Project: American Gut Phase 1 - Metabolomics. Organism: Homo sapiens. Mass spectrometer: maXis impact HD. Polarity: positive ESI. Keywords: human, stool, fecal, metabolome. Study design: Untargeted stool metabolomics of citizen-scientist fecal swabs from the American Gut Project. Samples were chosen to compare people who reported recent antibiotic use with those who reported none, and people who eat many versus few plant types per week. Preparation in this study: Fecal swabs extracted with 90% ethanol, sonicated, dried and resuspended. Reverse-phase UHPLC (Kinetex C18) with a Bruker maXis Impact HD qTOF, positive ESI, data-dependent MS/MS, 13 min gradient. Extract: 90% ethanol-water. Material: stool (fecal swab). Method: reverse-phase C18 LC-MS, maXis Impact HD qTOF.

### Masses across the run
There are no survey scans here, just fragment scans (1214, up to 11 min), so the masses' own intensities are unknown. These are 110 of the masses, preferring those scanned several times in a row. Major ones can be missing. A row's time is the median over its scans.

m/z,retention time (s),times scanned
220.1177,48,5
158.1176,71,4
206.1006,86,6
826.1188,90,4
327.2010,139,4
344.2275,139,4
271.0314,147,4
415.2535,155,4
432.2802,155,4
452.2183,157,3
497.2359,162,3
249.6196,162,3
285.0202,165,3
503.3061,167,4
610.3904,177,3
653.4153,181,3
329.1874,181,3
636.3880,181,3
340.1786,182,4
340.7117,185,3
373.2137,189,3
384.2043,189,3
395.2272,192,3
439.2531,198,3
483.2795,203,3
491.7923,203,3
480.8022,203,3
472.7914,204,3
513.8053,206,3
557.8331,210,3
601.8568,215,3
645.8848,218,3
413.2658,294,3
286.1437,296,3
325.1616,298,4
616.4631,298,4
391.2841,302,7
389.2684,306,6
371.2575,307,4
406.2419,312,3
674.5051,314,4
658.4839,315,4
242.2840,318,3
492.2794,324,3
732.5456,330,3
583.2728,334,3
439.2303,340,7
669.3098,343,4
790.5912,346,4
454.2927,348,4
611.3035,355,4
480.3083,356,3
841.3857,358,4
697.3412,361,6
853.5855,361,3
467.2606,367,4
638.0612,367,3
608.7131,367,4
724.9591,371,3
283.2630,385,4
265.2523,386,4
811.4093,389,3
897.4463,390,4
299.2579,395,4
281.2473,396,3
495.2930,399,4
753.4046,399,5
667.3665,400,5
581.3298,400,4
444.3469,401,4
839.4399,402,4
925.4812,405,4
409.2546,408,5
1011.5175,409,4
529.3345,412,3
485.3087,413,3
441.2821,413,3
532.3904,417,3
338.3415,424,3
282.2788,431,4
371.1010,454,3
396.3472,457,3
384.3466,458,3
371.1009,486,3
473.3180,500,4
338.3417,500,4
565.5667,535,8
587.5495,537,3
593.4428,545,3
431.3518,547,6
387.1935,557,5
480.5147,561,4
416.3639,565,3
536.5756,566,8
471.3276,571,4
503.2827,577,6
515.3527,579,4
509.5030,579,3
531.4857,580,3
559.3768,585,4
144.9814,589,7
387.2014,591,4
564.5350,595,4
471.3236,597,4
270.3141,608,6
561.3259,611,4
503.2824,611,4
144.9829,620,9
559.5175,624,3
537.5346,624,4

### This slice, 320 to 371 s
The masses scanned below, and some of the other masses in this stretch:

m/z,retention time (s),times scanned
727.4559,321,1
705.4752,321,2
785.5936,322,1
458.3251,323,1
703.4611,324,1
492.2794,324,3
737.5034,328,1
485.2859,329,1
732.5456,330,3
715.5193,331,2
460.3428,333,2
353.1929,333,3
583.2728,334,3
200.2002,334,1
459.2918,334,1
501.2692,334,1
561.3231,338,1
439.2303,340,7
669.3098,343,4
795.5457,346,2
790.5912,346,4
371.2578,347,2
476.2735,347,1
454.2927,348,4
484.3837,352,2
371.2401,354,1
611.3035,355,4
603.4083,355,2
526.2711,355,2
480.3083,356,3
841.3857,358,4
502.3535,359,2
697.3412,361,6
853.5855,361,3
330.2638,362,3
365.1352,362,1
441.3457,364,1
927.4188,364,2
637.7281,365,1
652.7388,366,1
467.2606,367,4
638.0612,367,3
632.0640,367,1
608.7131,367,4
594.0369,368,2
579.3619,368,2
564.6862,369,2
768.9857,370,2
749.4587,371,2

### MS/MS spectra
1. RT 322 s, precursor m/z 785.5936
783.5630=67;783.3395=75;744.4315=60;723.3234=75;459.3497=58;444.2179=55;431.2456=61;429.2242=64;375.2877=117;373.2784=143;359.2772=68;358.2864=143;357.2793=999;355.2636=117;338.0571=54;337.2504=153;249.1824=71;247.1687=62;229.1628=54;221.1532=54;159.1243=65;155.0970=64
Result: The ion is C48H81O8+. Confidence 0.97.
Annotated peaks: 221.1532 C14H21O2+; 247.1687 C16H23O2+; 249.1824 C16H25O2+; 337.2504 C24H33O+; 355.2636 C24H35O2+; 357.2793 C24H37O2+; 358.2864 C24H38O2+•; 359.2772 C20H39O5+; 375.2877 C24H39O3+; 429.2242 C25H33O6+

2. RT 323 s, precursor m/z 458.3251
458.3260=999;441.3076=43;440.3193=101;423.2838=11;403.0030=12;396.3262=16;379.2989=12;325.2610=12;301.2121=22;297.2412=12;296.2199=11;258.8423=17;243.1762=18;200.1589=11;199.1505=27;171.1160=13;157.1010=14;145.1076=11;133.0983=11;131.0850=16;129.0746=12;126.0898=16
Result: Tentative composition C28H44NO4+. This scan alone may not settle the call.

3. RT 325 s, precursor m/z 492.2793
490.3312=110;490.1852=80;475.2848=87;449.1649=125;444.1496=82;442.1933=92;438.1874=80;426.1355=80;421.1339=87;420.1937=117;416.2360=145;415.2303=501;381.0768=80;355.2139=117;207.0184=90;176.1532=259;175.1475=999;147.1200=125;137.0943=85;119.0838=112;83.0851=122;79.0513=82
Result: C23H42NO10+; most likely C23H38O10 as [M+NH4]+. No structure assigned. This scan alone may not settle the call. Confidence 0.87.
Annotated peaks: 83.0851 C6H11+; 175.1475 C13H19+; 355.2139 C22H29NO3+•; 415.2303 C21H35O8+ (loss of C2H7NO2)

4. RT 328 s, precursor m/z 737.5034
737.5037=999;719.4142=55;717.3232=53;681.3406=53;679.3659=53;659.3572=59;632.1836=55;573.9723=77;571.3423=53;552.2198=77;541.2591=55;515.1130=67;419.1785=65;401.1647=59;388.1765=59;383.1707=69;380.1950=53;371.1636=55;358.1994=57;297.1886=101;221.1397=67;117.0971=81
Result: Tentative composition C36H74NaO13+. Another ion of the same compound would help confirm this.

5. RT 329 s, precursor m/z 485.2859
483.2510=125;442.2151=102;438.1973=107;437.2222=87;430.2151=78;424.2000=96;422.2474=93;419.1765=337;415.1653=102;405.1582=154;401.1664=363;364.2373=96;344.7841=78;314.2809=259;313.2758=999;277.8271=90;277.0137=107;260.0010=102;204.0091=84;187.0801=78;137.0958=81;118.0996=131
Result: Tentative composition C22H46O9P+.

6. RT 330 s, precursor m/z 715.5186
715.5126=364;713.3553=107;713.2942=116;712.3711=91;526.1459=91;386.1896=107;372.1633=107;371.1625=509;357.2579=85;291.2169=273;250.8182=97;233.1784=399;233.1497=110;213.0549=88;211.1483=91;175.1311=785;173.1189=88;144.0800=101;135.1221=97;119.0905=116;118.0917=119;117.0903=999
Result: [M+H]+ of C36H74O13, probably PPG (12), CC(O)COC(C)COC(C)COC(C)COC(C)COC(C)COC(C)COC(C)COC(C)COC(C)COC(C)COC(C)CO. Confidence 0.79. Likely class: Organooxygen compounds.
Chance of each structure for C36H74O13 [M+H]+: PPG (12), CC(O)COC(C)COC(C)COC(C)COC(C)COC(C)COC(C)COC(C)COC(C)COC(C)COC(C)COC(C)CO 0.79; other 0.21
Annotated peaks: 117.0903 C6H13O2+; 175.1311 C9H19O3+; 211.1483 C16H19+; 213.0549 C13H9O3+; 291.2169 C15H31O5+; 357.2579 C27H33+; 386.1896 C19H30O8+•; 715.5126 C36H75O13+ precursor

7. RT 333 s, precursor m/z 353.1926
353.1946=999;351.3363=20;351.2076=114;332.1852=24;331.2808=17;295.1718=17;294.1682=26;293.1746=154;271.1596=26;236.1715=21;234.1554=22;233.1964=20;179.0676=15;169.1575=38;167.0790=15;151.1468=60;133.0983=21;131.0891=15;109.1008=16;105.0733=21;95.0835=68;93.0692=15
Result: By mass alone: 151.1468 C11H19+, 109.1008 C8H13+, 93.0692 C7H9+. Formula: undetermined. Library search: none.

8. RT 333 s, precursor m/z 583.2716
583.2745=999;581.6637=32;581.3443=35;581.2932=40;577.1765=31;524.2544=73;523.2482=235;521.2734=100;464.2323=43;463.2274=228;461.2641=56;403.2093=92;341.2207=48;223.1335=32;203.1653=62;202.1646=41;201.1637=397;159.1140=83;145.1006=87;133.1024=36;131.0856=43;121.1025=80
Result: Neutral losses: C2H4O2 to 523.2482. By mass alone: 145.1006 C11H13+, 131.0856 C10H11+. Formula: undetermined. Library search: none.

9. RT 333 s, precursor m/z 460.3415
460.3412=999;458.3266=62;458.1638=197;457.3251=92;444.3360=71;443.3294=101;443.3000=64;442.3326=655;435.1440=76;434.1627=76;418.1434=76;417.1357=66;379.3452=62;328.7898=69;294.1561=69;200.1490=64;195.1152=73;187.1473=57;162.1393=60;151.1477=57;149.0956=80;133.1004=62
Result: Tentative composition C28H46NO4+.

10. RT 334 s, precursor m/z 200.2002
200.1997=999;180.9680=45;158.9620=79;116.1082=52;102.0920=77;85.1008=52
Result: The ion is C12H26NO+.

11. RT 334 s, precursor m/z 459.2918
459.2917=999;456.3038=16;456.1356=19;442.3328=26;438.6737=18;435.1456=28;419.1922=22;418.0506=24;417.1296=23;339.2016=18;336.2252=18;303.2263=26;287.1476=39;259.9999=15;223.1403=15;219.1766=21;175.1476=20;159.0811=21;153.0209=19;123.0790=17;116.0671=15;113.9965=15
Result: The ion is C22H44NaO8+. Another ion of the same compound would help confirm this.

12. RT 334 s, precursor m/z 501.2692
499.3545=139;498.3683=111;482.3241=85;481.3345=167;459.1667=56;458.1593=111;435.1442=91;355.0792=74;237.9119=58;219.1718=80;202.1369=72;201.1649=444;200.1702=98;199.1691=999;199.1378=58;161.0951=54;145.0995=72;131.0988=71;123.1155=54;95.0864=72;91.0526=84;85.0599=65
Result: Tentative composition C25H41O10+. Confidence 0.55.
Annotated peaks: 123.1155 C9H15+; 145.0995 C11H13+; 161.0951 C11H13O+; 199.1691 C12H23O2+

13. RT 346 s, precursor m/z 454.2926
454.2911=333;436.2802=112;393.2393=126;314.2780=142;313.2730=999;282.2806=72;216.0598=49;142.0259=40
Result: LPE 16:0, C21H44NO7P, [M+H]+; lysophosphatidylethanolamine by its class-specific fragments.
Annotated peaks: 142.0259 C2H9NO4P+; 313.2730 C19H37O3+ (loss of C2H8NO4P); 393.2393 C19H38O6P+ (loss of C2H7NO); 436.2802 C21H43NO6P+ (loss of H2O); 454.2911 C21H45NO7P+ precursor

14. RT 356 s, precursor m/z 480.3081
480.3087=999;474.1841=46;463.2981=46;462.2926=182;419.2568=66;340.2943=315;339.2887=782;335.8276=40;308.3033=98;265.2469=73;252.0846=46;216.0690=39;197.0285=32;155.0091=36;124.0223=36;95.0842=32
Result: Fragments are those of a lysophosphatidylethanolamine. Mass fits LPE 18:1, C23H46NO7P, as [M+H]+.
Annotated peaks: 95.0842 C7H11+; 155.0091 C3H8O5P+; 339.2887 C21H39O3+ (loss of C2H8NO4P); 480.3087 C23H47NO7P+ precursor

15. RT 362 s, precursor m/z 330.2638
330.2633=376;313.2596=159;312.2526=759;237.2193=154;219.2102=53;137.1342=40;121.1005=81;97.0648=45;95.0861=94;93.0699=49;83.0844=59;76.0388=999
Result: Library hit: 3-hydroxyhexadecanoyl glycine; C18H35NO4; [M+H]+; CCCCCCCCCCCCCC(O)CC(=O)NCC(=O)O. The spectrum does not place double bonds or branches. Class: Carboxylic acids and derivatives.
Annotated peaks: 76.0388 C2H6NO2+; 83.0844 C6H11+; 93.0699 C7H9+; 97.0648 C6H9O+; 121.1005 C9H13+; 219.2102 C16H27+; 237.2193 C16H29O+ (loss of C2H7NO3); 312.2526 C18H34NO3+ (loss of H2O); 330.2633 C18H36NO4+ precursor

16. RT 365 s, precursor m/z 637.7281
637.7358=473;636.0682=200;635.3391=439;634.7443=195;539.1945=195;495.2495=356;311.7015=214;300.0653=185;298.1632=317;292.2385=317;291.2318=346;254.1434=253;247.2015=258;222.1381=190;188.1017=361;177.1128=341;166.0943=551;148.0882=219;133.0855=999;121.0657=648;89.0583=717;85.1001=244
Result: By mass alone: 133.0855 C6H13O3+, 89.0583 C4H9O2+, 85.1001 C6H13+. Formula: undetermined. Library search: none.

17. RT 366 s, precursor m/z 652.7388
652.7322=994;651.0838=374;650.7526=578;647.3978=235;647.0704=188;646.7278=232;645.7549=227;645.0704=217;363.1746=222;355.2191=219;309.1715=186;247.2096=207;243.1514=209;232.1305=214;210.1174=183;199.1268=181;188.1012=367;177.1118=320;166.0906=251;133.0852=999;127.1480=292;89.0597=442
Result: By mass alone: 127.1480 C9H19+, 89.0597 C4H9O2+. Formula: undetermined. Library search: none.

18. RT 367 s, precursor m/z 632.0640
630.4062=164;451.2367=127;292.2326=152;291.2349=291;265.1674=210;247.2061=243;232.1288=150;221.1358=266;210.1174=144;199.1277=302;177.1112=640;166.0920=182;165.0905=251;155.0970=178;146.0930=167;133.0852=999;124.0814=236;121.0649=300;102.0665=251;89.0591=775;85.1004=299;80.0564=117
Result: By mass alone: 121.0649 C8H9O+, 89.0591 C4H9O2+, 85.1004 C6H13+. Formula: undetermined. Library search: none.

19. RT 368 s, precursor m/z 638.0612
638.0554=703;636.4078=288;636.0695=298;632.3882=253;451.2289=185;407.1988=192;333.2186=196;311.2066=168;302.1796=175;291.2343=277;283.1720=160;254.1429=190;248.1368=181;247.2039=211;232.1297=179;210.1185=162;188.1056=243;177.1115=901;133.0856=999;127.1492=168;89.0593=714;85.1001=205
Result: By mass alone: 133.0856 C6H13O3+, 89.0593 C4H9O2+, 85.1001 C6H13+. Formula: undetermined. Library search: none.

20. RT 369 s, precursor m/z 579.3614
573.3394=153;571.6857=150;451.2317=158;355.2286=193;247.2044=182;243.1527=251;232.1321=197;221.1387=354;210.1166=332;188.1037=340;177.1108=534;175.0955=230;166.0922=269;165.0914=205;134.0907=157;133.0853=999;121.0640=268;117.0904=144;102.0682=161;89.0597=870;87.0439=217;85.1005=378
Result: By mass alone: 89.0597 C4H9O2+, 87.0439 C4H7O2+, 85.1005 C6H13+. Formula: undetermined. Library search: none.

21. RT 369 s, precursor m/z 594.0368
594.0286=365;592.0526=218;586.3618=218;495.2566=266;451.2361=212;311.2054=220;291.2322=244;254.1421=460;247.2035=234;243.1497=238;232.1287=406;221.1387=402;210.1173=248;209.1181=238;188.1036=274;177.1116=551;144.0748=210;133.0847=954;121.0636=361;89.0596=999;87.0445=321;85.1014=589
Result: By mass alone: 89.0596 C4H9O2+, 87.0445 C4H7O2+, 85.1014 C6H13+. Formula: undetermined. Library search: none.

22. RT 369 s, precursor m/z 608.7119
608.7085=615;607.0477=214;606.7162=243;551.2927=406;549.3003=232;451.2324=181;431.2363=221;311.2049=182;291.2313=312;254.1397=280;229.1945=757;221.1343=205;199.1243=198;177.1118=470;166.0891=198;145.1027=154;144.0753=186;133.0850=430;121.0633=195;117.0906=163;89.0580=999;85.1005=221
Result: By mass alone: 144.0753 C5H10N3O2+, 85.1005 C6H13+. Formula: undetermined. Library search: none.

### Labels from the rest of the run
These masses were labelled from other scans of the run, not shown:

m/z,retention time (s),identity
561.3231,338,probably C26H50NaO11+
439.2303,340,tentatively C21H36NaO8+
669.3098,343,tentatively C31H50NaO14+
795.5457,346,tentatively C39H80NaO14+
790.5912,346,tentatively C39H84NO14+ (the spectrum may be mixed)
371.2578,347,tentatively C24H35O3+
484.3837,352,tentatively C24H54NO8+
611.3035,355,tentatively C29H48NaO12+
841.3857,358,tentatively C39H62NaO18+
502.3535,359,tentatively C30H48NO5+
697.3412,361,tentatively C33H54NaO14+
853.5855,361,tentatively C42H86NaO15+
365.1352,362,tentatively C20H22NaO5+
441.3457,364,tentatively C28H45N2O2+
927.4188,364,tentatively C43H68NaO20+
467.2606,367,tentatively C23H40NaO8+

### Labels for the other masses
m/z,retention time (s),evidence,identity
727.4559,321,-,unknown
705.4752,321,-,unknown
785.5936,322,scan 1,C48H81O8+
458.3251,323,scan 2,tentatively C28H44NO4+
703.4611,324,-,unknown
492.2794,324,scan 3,probably C23H38O10 [M+NH4]+
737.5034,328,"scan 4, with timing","probably [M+Na]+ of the molecule that gives 715.5193 (likely PPG (12)), usually a lab contaminant"
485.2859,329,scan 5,tentatively C22H46O9P+
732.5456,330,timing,"probably [M+NH4]+ of the molecule that gives 715.5193 (likely PPG (12)), usually a lab contaminant"
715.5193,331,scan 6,"likely PPG (12), C36H74O13 [M+H]+, usually a lab contaminant"
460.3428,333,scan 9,tentatively C28H46NO4+
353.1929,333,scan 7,unknown
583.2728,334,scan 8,unknown
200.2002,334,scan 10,probably C12H26NO+
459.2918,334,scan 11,probably C22H44NaO8+
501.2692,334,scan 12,tentatively C25H41O10+
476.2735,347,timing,probably [M+Na]+ of the molecule that gives 454.2927 (LPE 16:0)
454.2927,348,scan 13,"LPE 16:0, C21H44NO7P [M+H]+"
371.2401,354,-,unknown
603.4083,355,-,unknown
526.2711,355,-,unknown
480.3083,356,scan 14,"LPE 18:1, C23H46NO7P [M+H]+"
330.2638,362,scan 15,"putatively 3-hydroxyhexadecanoyl glycine or an isomer, C18H35NO4 [M+H]+"
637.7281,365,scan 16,unknown
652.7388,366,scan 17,unknown
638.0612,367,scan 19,unknown
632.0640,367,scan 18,unknown
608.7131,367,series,"likely a PEG-type polymer or detergent, one of a series with steps of C2H4O"
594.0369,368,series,"likely a PEG-type polymer or detergent, one of a series with steps of C2H4O"
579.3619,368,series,"likely a PEG-type polymer or detergent, one of a series with steps of C2H4O"
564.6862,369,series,"likely a PEG-type polymer or detergent, one of a series with steps of C2H4O"
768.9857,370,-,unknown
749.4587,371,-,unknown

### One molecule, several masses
- At 331 s, 3 masses probably come from one molecule, likely PPG (12) (C36H74O13), usually a lab contaminant: 715.5193 [M+H]+, 737.5034 [M+Na]+ and 732.5456 [M+NH4]+.
- At 348 s, 2 masses probably come from one molecule, LPE 16:0 (C21H44NO7P): 454.2927 [M+H]+ and 476.2735 [M+Na]+.